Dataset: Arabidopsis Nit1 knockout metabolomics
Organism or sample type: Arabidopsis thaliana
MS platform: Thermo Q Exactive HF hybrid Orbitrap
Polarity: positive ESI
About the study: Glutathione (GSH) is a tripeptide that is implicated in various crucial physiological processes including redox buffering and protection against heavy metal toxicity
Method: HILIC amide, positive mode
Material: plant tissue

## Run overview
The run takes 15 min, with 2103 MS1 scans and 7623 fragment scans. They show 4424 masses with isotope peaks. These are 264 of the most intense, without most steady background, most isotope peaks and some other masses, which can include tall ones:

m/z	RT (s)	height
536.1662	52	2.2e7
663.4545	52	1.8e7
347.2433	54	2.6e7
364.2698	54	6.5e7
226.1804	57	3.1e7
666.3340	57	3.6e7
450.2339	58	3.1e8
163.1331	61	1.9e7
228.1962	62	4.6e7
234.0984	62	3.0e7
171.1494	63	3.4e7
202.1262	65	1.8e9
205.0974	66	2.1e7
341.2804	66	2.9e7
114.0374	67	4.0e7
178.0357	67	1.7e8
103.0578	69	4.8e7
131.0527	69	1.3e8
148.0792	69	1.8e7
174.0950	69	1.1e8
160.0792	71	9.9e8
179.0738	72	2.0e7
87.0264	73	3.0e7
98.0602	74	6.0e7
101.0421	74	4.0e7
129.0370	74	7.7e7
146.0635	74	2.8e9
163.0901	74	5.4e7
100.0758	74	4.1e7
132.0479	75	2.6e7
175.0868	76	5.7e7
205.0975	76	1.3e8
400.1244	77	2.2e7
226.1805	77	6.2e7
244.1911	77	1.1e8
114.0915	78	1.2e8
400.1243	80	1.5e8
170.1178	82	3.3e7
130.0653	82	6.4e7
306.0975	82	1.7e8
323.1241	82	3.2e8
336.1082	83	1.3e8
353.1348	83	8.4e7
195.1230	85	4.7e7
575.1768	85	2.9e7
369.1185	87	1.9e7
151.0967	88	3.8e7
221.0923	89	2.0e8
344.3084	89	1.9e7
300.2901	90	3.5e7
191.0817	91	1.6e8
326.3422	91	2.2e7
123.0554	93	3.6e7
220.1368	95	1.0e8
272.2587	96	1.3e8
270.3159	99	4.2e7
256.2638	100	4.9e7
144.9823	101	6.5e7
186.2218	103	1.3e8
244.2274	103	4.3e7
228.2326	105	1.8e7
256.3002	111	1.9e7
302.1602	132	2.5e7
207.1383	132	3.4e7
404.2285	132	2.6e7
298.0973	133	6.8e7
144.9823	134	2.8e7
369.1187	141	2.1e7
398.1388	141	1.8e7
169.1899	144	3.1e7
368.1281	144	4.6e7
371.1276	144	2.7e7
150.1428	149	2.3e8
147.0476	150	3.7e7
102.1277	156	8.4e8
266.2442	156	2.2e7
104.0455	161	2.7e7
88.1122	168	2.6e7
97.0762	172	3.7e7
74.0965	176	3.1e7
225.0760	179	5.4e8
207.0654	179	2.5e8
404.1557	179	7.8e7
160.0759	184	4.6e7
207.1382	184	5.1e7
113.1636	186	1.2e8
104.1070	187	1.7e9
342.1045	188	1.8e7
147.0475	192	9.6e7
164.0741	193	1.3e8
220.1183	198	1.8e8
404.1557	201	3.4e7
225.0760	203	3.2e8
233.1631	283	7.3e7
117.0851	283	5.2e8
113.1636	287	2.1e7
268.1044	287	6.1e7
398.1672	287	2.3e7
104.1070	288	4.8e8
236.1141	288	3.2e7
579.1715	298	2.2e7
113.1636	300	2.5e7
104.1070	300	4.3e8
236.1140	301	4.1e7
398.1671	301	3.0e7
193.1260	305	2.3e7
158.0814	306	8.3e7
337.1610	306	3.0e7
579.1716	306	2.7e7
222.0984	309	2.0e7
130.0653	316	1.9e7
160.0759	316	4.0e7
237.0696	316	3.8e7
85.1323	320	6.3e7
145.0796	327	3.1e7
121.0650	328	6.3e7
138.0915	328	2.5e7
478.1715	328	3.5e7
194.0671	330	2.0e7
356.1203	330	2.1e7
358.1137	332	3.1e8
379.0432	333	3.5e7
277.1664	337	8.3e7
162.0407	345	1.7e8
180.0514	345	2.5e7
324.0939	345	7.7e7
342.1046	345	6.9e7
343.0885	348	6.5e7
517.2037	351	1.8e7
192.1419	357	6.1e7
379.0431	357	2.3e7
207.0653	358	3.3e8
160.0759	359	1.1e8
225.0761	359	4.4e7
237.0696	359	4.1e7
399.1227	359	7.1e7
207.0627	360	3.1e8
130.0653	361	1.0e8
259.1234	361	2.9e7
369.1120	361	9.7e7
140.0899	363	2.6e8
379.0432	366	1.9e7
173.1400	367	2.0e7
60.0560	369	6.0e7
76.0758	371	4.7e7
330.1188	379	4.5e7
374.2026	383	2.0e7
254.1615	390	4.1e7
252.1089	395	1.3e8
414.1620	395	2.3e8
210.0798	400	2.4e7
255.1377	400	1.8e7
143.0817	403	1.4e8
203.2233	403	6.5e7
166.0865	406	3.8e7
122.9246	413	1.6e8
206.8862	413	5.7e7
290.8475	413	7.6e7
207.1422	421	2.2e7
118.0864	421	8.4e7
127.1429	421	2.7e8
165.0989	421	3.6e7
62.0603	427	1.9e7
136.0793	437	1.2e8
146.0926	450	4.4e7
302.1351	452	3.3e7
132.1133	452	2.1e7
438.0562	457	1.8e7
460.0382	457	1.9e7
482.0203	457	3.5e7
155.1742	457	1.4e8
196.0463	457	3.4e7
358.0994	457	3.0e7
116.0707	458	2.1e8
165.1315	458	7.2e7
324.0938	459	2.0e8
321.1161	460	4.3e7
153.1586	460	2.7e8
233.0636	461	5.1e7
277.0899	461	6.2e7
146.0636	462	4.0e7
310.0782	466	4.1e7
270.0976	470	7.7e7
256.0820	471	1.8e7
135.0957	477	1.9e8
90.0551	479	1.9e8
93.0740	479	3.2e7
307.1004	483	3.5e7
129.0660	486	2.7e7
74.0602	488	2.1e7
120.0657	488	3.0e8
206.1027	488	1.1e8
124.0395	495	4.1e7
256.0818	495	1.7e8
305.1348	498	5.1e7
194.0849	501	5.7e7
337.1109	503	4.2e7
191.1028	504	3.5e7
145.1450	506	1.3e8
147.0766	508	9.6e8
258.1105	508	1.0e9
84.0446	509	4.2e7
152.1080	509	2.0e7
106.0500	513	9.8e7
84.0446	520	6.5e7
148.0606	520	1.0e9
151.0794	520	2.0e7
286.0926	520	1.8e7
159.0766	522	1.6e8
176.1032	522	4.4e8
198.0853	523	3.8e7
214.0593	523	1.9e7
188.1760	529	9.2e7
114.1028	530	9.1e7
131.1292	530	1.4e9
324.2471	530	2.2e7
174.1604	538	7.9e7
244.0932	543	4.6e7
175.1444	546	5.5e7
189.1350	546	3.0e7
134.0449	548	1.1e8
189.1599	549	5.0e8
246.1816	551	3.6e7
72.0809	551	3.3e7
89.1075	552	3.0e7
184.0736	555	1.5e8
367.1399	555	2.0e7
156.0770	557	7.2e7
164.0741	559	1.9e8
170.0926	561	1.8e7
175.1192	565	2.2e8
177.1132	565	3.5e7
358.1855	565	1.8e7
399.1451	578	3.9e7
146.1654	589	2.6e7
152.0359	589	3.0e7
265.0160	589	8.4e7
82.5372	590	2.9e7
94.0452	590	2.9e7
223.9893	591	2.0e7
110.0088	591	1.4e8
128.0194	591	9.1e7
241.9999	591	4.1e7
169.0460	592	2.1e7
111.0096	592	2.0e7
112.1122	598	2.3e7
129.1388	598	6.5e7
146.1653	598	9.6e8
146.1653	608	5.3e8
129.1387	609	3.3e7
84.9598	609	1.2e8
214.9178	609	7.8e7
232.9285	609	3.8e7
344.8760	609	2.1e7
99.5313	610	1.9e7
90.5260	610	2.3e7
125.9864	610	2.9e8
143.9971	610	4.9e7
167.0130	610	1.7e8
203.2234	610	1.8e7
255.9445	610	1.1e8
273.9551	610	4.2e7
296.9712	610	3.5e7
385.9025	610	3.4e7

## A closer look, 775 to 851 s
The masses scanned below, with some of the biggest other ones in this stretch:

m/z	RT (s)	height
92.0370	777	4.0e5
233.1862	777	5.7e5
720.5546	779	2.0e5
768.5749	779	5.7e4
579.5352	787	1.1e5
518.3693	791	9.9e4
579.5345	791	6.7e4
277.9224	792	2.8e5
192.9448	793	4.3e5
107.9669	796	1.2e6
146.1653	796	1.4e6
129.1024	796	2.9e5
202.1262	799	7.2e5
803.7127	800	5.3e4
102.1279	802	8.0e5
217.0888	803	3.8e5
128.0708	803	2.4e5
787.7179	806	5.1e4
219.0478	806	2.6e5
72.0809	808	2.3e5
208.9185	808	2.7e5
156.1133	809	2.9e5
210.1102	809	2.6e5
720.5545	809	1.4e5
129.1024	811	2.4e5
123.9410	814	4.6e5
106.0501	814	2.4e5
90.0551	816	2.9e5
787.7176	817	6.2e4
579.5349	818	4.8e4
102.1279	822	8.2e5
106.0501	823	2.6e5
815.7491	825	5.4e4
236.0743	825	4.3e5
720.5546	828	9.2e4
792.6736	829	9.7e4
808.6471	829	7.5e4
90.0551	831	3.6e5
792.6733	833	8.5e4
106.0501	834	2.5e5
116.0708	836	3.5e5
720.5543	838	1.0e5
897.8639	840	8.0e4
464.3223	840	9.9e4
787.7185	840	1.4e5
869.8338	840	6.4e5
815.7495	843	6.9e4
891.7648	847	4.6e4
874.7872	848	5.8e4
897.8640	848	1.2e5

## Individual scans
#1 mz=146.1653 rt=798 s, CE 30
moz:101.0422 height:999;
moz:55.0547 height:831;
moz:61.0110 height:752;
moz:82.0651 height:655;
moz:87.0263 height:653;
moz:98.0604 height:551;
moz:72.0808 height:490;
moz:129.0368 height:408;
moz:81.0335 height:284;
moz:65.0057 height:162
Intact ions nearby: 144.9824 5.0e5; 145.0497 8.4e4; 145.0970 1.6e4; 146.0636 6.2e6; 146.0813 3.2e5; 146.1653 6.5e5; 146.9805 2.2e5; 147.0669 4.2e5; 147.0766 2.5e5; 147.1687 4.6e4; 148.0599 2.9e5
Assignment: Ion formula probably C7H20N3+. Some main peaks are unassigned, so the spectrum may be mixed. The spectrum may be mixed.

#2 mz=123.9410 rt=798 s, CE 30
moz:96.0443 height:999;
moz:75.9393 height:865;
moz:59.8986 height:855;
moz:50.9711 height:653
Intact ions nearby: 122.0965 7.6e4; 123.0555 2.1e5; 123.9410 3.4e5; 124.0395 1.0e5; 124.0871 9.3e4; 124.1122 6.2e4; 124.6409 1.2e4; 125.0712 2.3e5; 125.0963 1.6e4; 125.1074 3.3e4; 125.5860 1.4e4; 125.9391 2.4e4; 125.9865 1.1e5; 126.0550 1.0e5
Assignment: Reads as inorganic or metal-containing ion.

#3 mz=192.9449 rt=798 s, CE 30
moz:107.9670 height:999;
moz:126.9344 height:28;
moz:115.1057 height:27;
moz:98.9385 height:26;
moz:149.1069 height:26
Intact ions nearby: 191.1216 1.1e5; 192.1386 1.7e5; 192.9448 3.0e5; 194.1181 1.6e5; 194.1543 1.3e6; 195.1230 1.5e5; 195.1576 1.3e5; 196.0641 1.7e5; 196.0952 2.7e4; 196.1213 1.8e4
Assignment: Reads as inorganic or metal-containing ion.

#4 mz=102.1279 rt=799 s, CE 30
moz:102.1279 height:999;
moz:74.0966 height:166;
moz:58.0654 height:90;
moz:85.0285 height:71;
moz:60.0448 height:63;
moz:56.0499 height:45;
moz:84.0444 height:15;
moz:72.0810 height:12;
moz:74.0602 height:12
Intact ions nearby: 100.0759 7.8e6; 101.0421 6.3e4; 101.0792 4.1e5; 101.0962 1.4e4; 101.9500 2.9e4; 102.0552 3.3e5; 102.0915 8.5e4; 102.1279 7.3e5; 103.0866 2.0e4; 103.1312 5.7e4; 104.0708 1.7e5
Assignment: [M+H]+ of C6H15N; best candidate, uncertain: Triethylamine, CCN(CC)CC. Likely class: Organonitrogen compounds.
Peak formulas, by exact mass:
  58.0654 = C3H8N+
  72.0810 = C4H10N+
  74.0966 = C4H12N+
  102.1279 = C6H16N+ (precursor)
Possible structures for C6H15N [M+H]+ (probability):
  Triethylamine, CCN(CC)CC (0.70)
  hexylamine, CCCCCCN (0.05)
  none of these (0.25)

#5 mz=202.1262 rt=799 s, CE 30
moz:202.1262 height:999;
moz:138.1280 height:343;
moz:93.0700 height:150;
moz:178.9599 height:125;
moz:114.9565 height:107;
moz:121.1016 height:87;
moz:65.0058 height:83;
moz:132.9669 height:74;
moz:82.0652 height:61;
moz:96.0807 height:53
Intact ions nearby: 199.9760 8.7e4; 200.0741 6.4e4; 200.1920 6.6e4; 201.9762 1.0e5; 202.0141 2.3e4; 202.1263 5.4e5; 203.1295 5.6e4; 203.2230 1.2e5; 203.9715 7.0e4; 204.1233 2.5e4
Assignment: [M+H]+ of C10H19NOS, probably 9-methanesulfinylnonanenitrile, C[S+]([O-])CCCCCCCCC#N. Likely class: Sulfoxides.
Peak formulas, by exact mass:
  65.0058 = CH5OS+
  82.0652 = C5H8N+ from *CCCCC#N
  93.0700 = C7H9+
  96.0807 = C6H10N+ from *CCCCCC#N
  121.1016 = C9H13+
  138.1280 = C9H16N+ from *CCCCCCCCC#N
  202.1262 = C10H20NOS+ (precursor)
Possible structures for C10H19NOS [M+H]+ (probability):
  9-methanesulfinylnonanenitrile, C[S+]([O-])CCCCCCCCC#N (0.78)
  none of these (0.22)

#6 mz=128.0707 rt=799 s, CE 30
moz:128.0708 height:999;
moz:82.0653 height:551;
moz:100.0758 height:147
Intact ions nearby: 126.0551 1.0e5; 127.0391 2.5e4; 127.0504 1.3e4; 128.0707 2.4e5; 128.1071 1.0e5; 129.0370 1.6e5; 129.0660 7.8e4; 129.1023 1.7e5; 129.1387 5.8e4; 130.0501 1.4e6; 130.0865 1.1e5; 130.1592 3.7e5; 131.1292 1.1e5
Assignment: Ion formula C6H10NO2+; adduct and structure open. A better scan would help confirm this.
Peak formulas, by exact mass:
  82.0653 = C5H8N+
  100.0758 = C5H10NO+
  128.0708 = C6H10NO2+ (precursor)

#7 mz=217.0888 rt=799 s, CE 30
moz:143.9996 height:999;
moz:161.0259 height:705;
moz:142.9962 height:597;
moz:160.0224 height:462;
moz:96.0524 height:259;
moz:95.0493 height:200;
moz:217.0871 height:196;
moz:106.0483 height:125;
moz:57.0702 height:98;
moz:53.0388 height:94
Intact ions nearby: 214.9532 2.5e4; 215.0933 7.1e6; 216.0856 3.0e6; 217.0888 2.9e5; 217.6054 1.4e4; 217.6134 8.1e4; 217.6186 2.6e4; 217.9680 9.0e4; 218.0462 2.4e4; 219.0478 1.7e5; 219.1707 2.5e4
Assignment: Likely magnesium adduct ion: MgC4H16N3O4Na+.

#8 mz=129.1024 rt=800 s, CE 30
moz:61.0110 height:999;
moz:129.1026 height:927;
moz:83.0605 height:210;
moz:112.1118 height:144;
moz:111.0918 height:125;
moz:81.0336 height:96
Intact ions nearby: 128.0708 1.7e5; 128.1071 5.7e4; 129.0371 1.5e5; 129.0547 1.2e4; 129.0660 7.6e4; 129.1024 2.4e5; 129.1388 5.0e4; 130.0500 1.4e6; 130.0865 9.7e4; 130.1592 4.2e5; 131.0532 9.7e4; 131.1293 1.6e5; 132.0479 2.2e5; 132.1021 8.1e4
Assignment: Ion C6H13N2O+, likely [M+H]+ of C6H12N2O; structure open. The spectrum may be mixed.

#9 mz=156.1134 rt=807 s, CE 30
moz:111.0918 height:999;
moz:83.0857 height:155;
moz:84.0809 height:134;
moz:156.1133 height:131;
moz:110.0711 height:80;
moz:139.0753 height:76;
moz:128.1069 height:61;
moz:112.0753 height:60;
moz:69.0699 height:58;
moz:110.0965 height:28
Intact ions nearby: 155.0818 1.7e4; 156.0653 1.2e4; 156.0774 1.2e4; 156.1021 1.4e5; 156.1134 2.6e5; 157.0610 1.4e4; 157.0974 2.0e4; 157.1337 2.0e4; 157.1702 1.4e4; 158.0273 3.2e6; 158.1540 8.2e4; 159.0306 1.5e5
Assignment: Ion C7H14N3O+, likely [M+H]+ of C7H13N3O; structure open. Likely class: Carboxylic acids and derivatives.
Peak formulas, by exact mass:
  69.0699 = C5H9+
  83.0857 = C6H11+
  84.0809 = C5H10N+
  110.0711 = C5H8N3+
  111.0918 = C6H11N2+
  112.0753 = C6H10NO+
  156.1133 = C7H14N3O+ (precursor)

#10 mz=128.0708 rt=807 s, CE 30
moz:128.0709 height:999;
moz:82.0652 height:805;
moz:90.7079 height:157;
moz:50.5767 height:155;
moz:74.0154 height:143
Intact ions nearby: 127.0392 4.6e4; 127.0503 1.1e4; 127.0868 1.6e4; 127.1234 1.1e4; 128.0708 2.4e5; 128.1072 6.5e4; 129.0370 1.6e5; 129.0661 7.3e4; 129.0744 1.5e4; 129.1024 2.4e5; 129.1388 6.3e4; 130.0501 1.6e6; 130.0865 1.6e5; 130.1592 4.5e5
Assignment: Ion formula C6H10NO2+; adduct and structure open. A better scan would help confirm this.
Peak formulas, by exact mass:
  82.0652 = C5H8N+
  128.0709 = C6H10NO2+ (precursor)

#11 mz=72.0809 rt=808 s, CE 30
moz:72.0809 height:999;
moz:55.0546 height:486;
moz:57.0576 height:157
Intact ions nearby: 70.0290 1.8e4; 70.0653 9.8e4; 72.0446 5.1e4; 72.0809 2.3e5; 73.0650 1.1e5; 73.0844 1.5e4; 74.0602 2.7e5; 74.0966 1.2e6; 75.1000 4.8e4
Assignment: Ion formula C4H10N+; adduct and structure open. May be an in-source fragment.
Peak formulas, by exact mass:
  55.0546 = C4H7+
  72.0809 = C4H10N+ (precursor)

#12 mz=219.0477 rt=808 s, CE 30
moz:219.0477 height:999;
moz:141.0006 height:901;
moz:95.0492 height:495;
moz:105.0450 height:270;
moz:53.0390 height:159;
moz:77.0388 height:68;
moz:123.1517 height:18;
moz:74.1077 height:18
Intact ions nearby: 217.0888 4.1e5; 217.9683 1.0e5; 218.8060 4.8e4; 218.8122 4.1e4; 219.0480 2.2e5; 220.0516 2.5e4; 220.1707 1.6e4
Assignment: [M+H]+ of C12H10O2S, probably Diphenylsulfone, O=S(=O)(c1ccccc1)c1ccccc1. Likely class: Benzene and substituted derivatives.
Peak formulas, by exact mass:
  53.0390 = C4H5+
  77.0388 = C6H5+ phenyl
  95.0492 = C6H7O+
  141.0006 = C6H5O2S+ from *S(=O)(=O)c1ccccc1
  219.0477 = C12H11O2S+ (precursor)
Possible structures for C12H10O2S [M+H]+ (probability):
  Diphenylsulfone, O=S(=O)(c1ccccc1)c1ccccc1 (0.90)
  none of these (0.10)

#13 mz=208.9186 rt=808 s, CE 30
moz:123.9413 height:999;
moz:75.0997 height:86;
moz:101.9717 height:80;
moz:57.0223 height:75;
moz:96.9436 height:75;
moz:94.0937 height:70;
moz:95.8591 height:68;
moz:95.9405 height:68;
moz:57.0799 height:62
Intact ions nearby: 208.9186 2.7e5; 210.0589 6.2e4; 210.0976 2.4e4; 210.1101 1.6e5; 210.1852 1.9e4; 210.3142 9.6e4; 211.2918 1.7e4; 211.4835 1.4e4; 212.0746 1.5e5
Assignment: Reads as inorganic or metal-containing ion.

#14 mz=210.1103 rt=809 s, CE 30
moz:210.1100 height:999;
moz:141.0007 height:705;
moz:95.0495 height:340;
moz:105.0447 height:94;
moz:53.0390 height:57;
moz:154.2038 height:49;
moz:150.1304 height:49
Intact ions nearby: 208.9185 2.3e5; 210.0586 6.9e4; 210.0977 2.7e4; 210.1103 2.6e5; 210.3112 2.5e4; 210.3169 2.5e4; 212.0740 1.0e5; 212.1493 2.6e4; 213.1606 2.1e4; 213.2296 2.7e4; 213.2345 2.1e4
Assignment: Ion formula C9H17NNaO3+; adduct and structure open. This ion alone may not settle the call.

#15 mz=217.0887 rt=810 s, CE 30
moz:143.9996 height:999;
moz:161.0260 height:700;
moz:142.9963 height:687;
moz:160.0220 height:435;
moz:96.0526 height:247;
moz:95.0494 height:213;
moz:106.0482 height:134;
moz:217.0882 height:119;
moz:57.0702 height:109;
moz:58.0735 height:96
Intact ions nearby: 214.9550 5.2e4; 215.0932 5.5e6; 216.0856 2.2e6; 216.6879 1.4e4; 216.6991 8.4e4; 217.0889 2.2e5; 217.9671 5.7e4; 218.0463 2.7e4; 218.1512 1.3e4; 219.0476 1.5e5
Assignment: Likely magnesium adduct ion: MgC4H16N3O4Na+.

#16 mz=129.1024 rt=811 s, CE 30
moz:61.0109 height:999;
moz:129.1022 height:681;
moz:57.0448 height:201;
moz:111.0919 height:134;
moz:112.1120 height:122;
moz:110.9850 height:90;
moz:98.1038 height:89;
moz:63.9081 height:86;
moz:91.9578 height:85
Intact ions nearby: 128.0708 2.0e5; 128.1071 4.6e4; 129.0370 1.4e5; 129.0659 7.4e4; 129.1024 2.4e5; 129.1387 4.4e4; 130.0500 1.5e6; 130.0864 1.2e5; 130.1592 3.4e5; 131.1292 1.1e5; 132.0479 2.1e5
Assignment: Ion formula C6H13N2O+; adduct and structure open. A better scan would help confirm this. Some main peaks are unassigned, so the spectrum may be mixed. The spectrum may be mixed.

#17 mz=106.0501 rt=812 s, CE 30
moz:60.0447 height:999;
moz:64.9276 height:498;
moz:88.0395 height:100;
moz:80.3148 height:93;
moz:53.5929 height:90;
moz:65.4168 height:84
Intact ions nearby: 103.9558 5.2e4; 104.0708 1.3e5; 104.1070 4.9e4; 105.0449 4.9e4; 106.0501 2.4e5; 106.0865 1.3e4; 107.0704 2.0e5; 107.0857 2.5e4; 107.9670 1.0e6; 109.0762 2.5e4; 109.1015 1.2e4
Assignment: [M+H]+ of C3H7NO3; best candidate, uncertain: SERINE, NC(CO)C(=O)O. Likely class: Carboxylic acids and derivatives.
Peak formulas, by exact mass:
  60.0447 = C2H6NO+
  88.0395 = C3H6NO2+
Possible structures for C3H7NO3 [M+H]+ (probability):
  SERINE, NC(CO)C(=O)O (0.61)
  none of these (0.39)

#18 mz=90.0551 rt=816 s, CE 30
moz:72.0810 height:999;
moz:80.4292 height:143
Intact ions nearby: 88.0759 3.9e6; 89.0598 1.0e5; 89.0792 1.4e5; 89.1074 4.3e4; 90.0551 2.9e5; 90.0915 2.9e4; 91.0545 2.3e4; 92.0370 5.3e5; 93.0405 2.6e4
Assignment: Ion formula probably C3H8NO2+. A better scan would help confirm this. Some main peaks are unassigned, so the spectrum may be mixed.

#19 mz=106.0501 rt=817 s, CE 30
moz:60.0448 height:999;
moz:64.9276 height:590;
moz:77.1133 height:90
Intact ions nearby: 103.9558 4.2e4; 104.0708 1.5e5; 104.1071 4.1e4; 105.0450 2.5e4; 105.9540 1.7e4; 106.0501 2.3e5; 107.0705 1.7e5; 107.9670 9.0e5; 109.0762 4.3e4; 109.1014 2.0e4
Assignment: Ion C3H8NO3+, likely [M+H]+ of C3H7NO3; structure open. Likely class: Carboxylic acids and derivatives.
Peak formulas, by exact mass:
  60.0448 = C2H6NO+
Possible structures for C3H7NO3 [M+H]+ (probability):
  SERINE, NC(CO)C(=O)O (0.18)
  [(1S)-1-carboxyethyl]-oxidoazanium, CC([NH2+][O-])C(=O)O (0.06)
  Isoserine, NCC(O)C(=O)O (0.05)
  none of these (0.71)

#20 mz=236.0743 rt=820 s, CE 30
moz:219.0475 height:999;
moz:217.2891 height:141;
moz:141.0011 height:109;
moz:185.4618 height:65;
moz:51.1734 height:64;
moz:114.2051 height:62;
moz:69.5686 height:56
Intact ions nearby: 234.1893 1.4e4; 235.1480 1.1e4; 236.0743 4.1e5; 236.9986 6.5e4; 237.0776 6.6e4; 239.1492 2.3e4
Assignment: C12H10O2S, seen as [M+NH4]+; assigned to Diphenylsulfone, O=S(=O)(c1ccccc1)c1ccccc1. Likely class: Benzene and substituted derivatives.
Peak formulas, by exact mass:
  141.0011 = C6H5O2S+ from *S(=O)(=O)c1ccccc1
  219.0475 = C12H11O2S+
Possible structures for C12H10O2S [M+NH4]+ (probability):
  Diphenylsulfone, O=S(=O)(c1ccccc1)c1ccccc1 (0.95)
  none of these (0.05)

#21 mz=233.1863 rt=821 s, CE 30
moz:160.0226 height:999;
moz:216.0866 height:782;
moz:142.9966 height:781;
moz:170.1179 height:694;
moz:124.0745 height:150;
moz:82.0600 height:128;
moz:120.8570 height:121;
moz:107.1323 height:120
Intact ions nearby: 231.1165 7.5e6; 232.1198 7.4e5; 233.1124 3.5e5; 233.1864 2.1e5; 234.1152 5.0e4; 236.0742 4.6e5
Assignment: Ion formula probably C11H25N2O3+. Some main peaks are unassigned, so the spectrum may be mixed. The spectrum may be mixed.

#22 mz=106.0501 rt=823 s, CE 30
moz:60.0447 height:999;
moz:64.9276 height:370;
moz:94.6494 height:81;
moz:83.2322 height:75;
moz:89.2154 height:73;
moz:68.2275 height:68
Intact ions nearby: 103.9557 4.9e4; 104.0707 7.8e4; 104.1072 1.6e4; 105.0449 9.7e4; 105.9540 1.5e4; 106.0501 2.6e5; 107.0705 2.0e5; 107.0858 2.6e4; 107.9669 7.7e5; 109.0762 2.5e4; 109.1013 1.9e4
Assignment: [M+H]+ of C3H7NO3; best candidate, uncertain: SERINE, NC(CO)C(=O)O. Likely class: Carboxylic acids and derivatives.
Peak formulas, by exact mass:
  60.0447 = C2H6NO+
Possible structures for C3H7NO3 [M+H]+ (probability):
  SERINE, NC(CO)C(=O)O (0.61)
  none of these (0.39)

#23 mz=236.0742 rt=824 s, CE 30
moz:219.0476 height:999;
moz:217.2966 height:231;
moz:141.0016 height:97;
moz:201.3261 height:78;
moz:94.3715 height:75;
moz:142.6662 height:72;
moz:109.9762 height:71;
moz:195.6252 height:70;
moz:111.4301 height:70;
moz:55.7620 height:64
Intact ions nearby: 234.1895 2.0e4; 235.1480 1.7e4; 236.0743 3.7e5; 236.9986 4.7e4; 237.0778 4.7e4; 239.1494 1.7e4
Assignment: Ion formula probably C12H14NO2S+.
Peak formulas, by exact mass:
  141.0016 = C6H5O2S+
  219.0476 = C12H11O2S+

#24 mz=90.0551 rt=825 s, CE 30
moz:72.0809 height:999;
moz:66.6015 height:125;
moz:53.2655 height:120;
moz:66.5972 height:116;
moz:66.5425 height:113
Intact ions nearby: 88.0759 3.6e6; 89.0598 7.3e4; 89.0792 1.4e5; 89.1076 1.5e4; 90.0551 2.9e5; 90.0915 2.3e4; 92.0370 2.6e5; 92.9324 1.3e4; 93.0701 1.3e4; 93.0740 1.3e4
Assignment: Ion formula C3H8NO2+; adduct and structure open. A better scan would help confirm this. Some main peaks are unassigned, so the spectrum may be mixed.

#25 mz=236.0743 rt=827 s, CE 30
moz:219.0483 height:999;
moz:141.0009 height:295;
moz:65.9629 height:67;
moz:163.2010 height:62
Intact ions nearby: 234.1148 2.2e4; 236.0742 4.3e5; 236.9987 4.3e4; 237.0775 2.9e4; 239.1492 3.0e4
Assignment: Ion formula probably C12H14NO2S+.
Peak formulas, by exact mass:
  141.0009 = C6H5O2S+
  219.0483 = C12H11O2S+

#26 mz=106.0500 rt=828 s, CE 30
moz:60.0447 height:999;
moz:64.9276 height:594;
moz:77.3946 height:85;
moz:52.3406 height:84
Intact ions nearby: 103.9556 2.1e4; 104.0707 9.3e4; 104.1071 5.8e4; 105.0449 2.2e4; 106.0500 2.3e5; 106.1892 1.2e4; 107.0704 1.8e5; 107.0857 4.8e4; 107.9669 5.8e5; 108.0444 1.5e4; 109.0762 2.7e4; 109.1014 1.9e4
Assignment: Ion C3H8NO3+, likely [M+H]+ of C3H7NO3; structure open.
Peak formulas, by exact mass:
  60.0447 = C2H6NO+
Possible structures for C3H7NO3 [M+H]+ (probability):
  SERINE, NC(CO)C(=O)O (0.18)
  [(1S)-1-carboxyethyl]-oxidoazanium, CC([NH2+][O-])C(=O)O (0.06)
  Isoserine, NCC(O)C(=O)O (0.05)
  none of these (0.71)

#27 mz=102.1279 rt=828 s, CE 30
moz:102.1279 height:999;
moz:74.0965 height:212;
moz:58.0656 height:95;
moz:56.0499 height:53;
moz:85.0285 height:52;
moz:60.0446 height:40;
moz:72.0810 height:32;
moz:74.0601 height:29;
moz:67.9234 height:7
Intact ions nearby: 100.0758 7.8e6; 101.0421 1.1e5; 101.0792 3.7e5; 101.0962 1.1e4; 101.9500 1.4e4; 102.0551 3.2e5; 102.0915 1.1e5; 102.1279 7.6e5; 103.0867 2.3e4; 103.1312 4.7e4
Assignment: [M+H]+ of C6H15N; best candidate, uncertain: Triethylamine, CCN(CC)CC. Likely class: Organonitrogen compounds.
Peak formulas, by exact mass:
  58.0656 = C3H8N+
  72.0810 = C4H10N+
  74.0965 = C4H12N+
  102.1279 = C6H16N+ (precursor)
Possible structures for C6H15N [M+H]+ (probability):
  Triethylamine, CCN(CC)CC (0.68)
  hexylamine, CCCCCCN (0.05)
  none of these (0.27)

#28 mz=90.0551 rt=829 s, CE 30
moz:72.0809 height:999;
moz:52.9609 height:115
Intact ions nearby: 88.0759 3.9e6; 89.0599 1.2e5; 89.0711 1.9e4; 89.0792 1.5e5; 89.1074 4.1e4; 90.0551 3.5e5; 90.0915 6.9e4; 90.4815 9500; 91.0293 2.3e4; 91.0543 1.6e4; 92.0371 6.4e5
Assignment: Ion formula C3H8NO2+; adduct and structure open. A better scan would help confirm this. Some main peaks are unassigned, so the spectrum may be mixed.

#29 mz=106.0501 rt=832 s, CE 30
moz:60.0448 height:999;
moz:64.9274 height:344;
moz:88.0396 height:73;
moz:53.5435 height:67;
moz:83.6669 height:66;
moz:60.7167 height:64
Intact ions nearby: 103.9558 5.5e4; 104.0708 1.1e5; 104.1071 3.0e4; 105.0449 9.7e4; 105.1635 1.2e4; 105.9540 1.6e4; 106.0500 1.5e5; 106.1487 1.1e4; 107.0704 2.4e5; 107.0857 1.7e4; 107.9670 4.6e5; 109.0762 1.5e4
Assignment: [M+H]+ of C3H7NO3; best candidate, uncertain: SERINE, NC(CO)C(=O)O. Likely class: Carboxylic acids and derivatives.
Peak formulas, by exact mass:
  60.0448 = C2H6NO+
  88.0396 = C3H6NO2+
Possible structures for C3H7NO3 [M+H]+ (probability):
  SERINE, NC(CO)C(=O)O (0.62)
  none of these (0.38)

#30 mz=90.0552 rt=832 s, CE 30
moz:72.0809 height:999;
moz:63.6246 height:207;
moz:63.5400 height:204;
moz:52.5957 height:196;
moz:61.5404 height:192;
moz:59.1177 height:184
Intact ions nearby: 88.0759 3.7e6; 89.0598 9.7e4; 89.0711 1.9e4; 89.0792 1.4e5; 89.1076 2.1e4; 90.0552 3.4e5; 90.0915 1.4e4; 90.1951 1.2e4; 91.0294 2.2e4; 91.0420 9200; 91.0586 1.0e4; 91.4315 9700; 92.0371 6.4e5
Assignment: Ion formula C3H8NO2+; adduct and structure open. A better scan would help confirm this. Some main peaks are unassigned, so the spectrum may be mixed.

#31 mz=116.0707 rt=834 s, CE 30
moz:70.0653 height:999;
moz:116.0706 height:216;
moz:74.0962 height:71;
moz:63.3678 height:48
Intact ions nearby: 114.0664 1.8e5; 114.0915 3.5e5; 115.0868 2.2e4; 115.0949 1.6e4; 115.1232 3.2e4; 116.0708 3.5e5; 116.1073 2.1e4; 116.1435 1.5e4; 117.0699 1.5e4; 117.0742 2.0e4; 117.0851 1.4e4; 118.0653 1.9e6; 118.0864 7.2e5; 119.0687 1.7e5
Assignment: Likely Proline, O=C(O)C1CCCN1 or a close isomer (C5H9NO2, [M+H]+). Likely class: Carboxylic acids and derivatives.
Peak formulas, by exact mass:
  70.0653 = C4H8N+
  116.0706 = C5H10NO2+ (precursor)
Possible structures for C5H9NO2 [M+H]+ (probability):
  Proline, O=C(O)C1CCCN1 (0.39)
  2-(prop-1-enylamino)acetic acid, CC=CNCC(=O)O (0.03)
  none of these (0.58)

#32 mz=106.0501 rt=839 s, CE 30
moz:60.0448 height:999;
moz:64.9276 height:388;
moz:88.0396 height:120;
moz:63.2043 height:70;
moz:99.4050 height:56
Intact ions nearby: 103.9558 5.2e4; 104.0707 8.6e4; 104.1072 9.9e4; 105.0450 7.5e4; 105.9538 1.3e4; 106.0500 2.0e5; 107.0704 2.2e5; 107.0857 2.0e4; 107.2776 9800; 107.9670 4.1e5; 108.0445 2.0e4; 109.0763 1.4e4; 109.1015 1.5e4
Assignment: [M+H]+ of C3H7NO3; best candidate, uncertain: SERINE, NC(CO)C(=O)O. Likely class: Carboxylic acids and derivatives.
Peak formulas, by exact mass:
  60.0448 = C2H6NO+
  88.0396 = C3H6NO2+
Possible structures for C3H7NO3 [M+H]+ (probability):
  SERINE, NC(CO)C(=O)O (0.62)
  none of these (0.38)

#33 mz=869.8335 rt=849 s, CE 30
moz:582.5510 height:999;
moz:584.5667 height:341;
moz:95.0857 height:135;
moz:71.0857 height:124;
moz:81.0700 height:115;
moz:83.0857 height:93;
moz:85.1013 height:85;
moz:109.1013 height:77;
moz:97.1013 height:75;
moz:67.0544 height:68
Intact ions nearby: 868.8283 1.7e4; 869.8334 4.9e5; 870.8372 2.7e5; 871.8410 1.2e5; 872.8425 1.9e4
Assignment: By mass alone: 109.1013 C8H13+, 97.1013 C7H13+, 95.0857 C7H11+, 85.1013 C6H13+, 83.0857 C6H11+, 81.0700 C6H9+, 71.0857 C5H11+, 67.0544 C5H7+.

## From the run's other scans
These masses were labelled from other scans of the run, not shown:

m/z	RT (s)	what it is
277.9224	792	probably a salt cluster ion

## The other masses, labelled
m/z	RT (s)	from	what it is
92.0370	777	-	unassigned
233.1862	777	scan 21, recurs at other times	tentatively C11H25N2O3+ (the spectrum may be mixed) (perhaps background, or a peak's tail)
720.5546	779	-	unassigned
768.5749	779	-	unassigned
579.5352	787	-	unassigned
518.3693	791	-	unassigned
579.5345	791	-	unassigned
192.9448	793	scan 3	probably an inorganic or metal-containing ion
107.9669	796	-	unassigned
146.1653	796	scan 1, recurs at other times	tentatively C7H20N3+ (the spectrum may be mixed) (perhaps background, or a peak's tail)
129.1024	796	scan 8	probably C6H12N2O [M+H]+ (the spectrum may be mixed)
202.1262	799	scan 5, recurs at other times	likely 9-methanesulfinylnonanenitrile, C10H19NOS [M+H]+ (perhaps background, or a peak's tail)
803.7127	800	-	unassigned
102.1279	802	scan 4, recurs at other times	tentatively Triethylamine, C6H15N [M+H]+, usually a lab contaminant (perhaps background, or a peak's tail)
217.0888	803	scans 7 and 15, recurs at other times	probably a magnesium adduct ion (perhaps background, or a peak's tail)
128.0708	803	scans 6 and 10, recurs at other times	probably C6H10NO2+ (perhaps background, or a peak's tail)
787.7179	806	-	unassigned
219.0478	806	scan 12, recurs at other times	likely Diphenylsulfone, C12H10O2S [M+H]+, usually a lab contaminant (perhaps background, or a peak's tail)
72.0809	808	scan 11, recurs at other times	C4H10N+ (perhaps background, or a peak's tail)
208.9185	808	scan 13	probably an inorganic or metal-containing ion
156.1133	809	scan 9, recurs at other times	probably C7H13N3O [M+H]+ (perhaps background, or a peak's tail)
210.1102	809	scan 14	probably C9H17NNaO3+
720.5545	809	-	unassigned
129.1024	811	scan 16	probably C6H13N2O+ (the spectrum may be mixed)
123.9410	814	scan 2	probably an inorganic or metal-containing ion
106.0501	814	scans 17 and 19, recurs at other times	tentatively SERINE, C3H7NO3 [M+H]+ (perhaps background, or a peak's tail)
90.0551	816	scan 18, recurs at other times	tentatively C3H8NO2+ (the spectrum may be mixed) (perhaps background, or a peak's tail)
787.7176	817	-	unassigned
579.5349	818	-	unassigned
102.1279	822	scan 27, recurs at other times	tentatively Triethylamine, C6H15N [M+H]+, usually a lab contaminant (perhaps background, or a peak's tail)
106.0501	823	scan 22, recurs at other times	tentatively SERINE, C3H7NO3 [M+H]+ (perhaps background, or a peak's tail)
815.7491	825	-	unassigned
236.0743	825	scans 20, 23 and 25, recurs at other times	Diphenylsulfone, C12H10O2S [M+NH4]+, usually a lab contaminant (perhaps background, or a peak's tail)
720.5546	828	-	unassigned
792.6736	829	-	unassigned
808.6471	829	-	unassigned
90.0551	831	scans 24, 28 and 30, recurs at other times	probably C3H8NO2+ (the spectrum may be mixed) (perhaps background, or a peak's tail)
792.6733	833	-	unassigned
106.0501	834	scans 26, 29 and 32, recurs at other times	tentatively SERINE, C3H7NO3 [M+H]+ (perhaps background, or a peak's tail)
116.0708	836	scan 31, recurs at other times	likely Proline or an isomer, C5H9NO2 [M+H]+ (perhaps background, or a peak's tail)
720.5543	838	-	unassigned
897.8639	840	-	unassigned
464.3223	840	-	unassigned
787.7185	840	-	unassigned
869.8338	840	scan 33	unassigned
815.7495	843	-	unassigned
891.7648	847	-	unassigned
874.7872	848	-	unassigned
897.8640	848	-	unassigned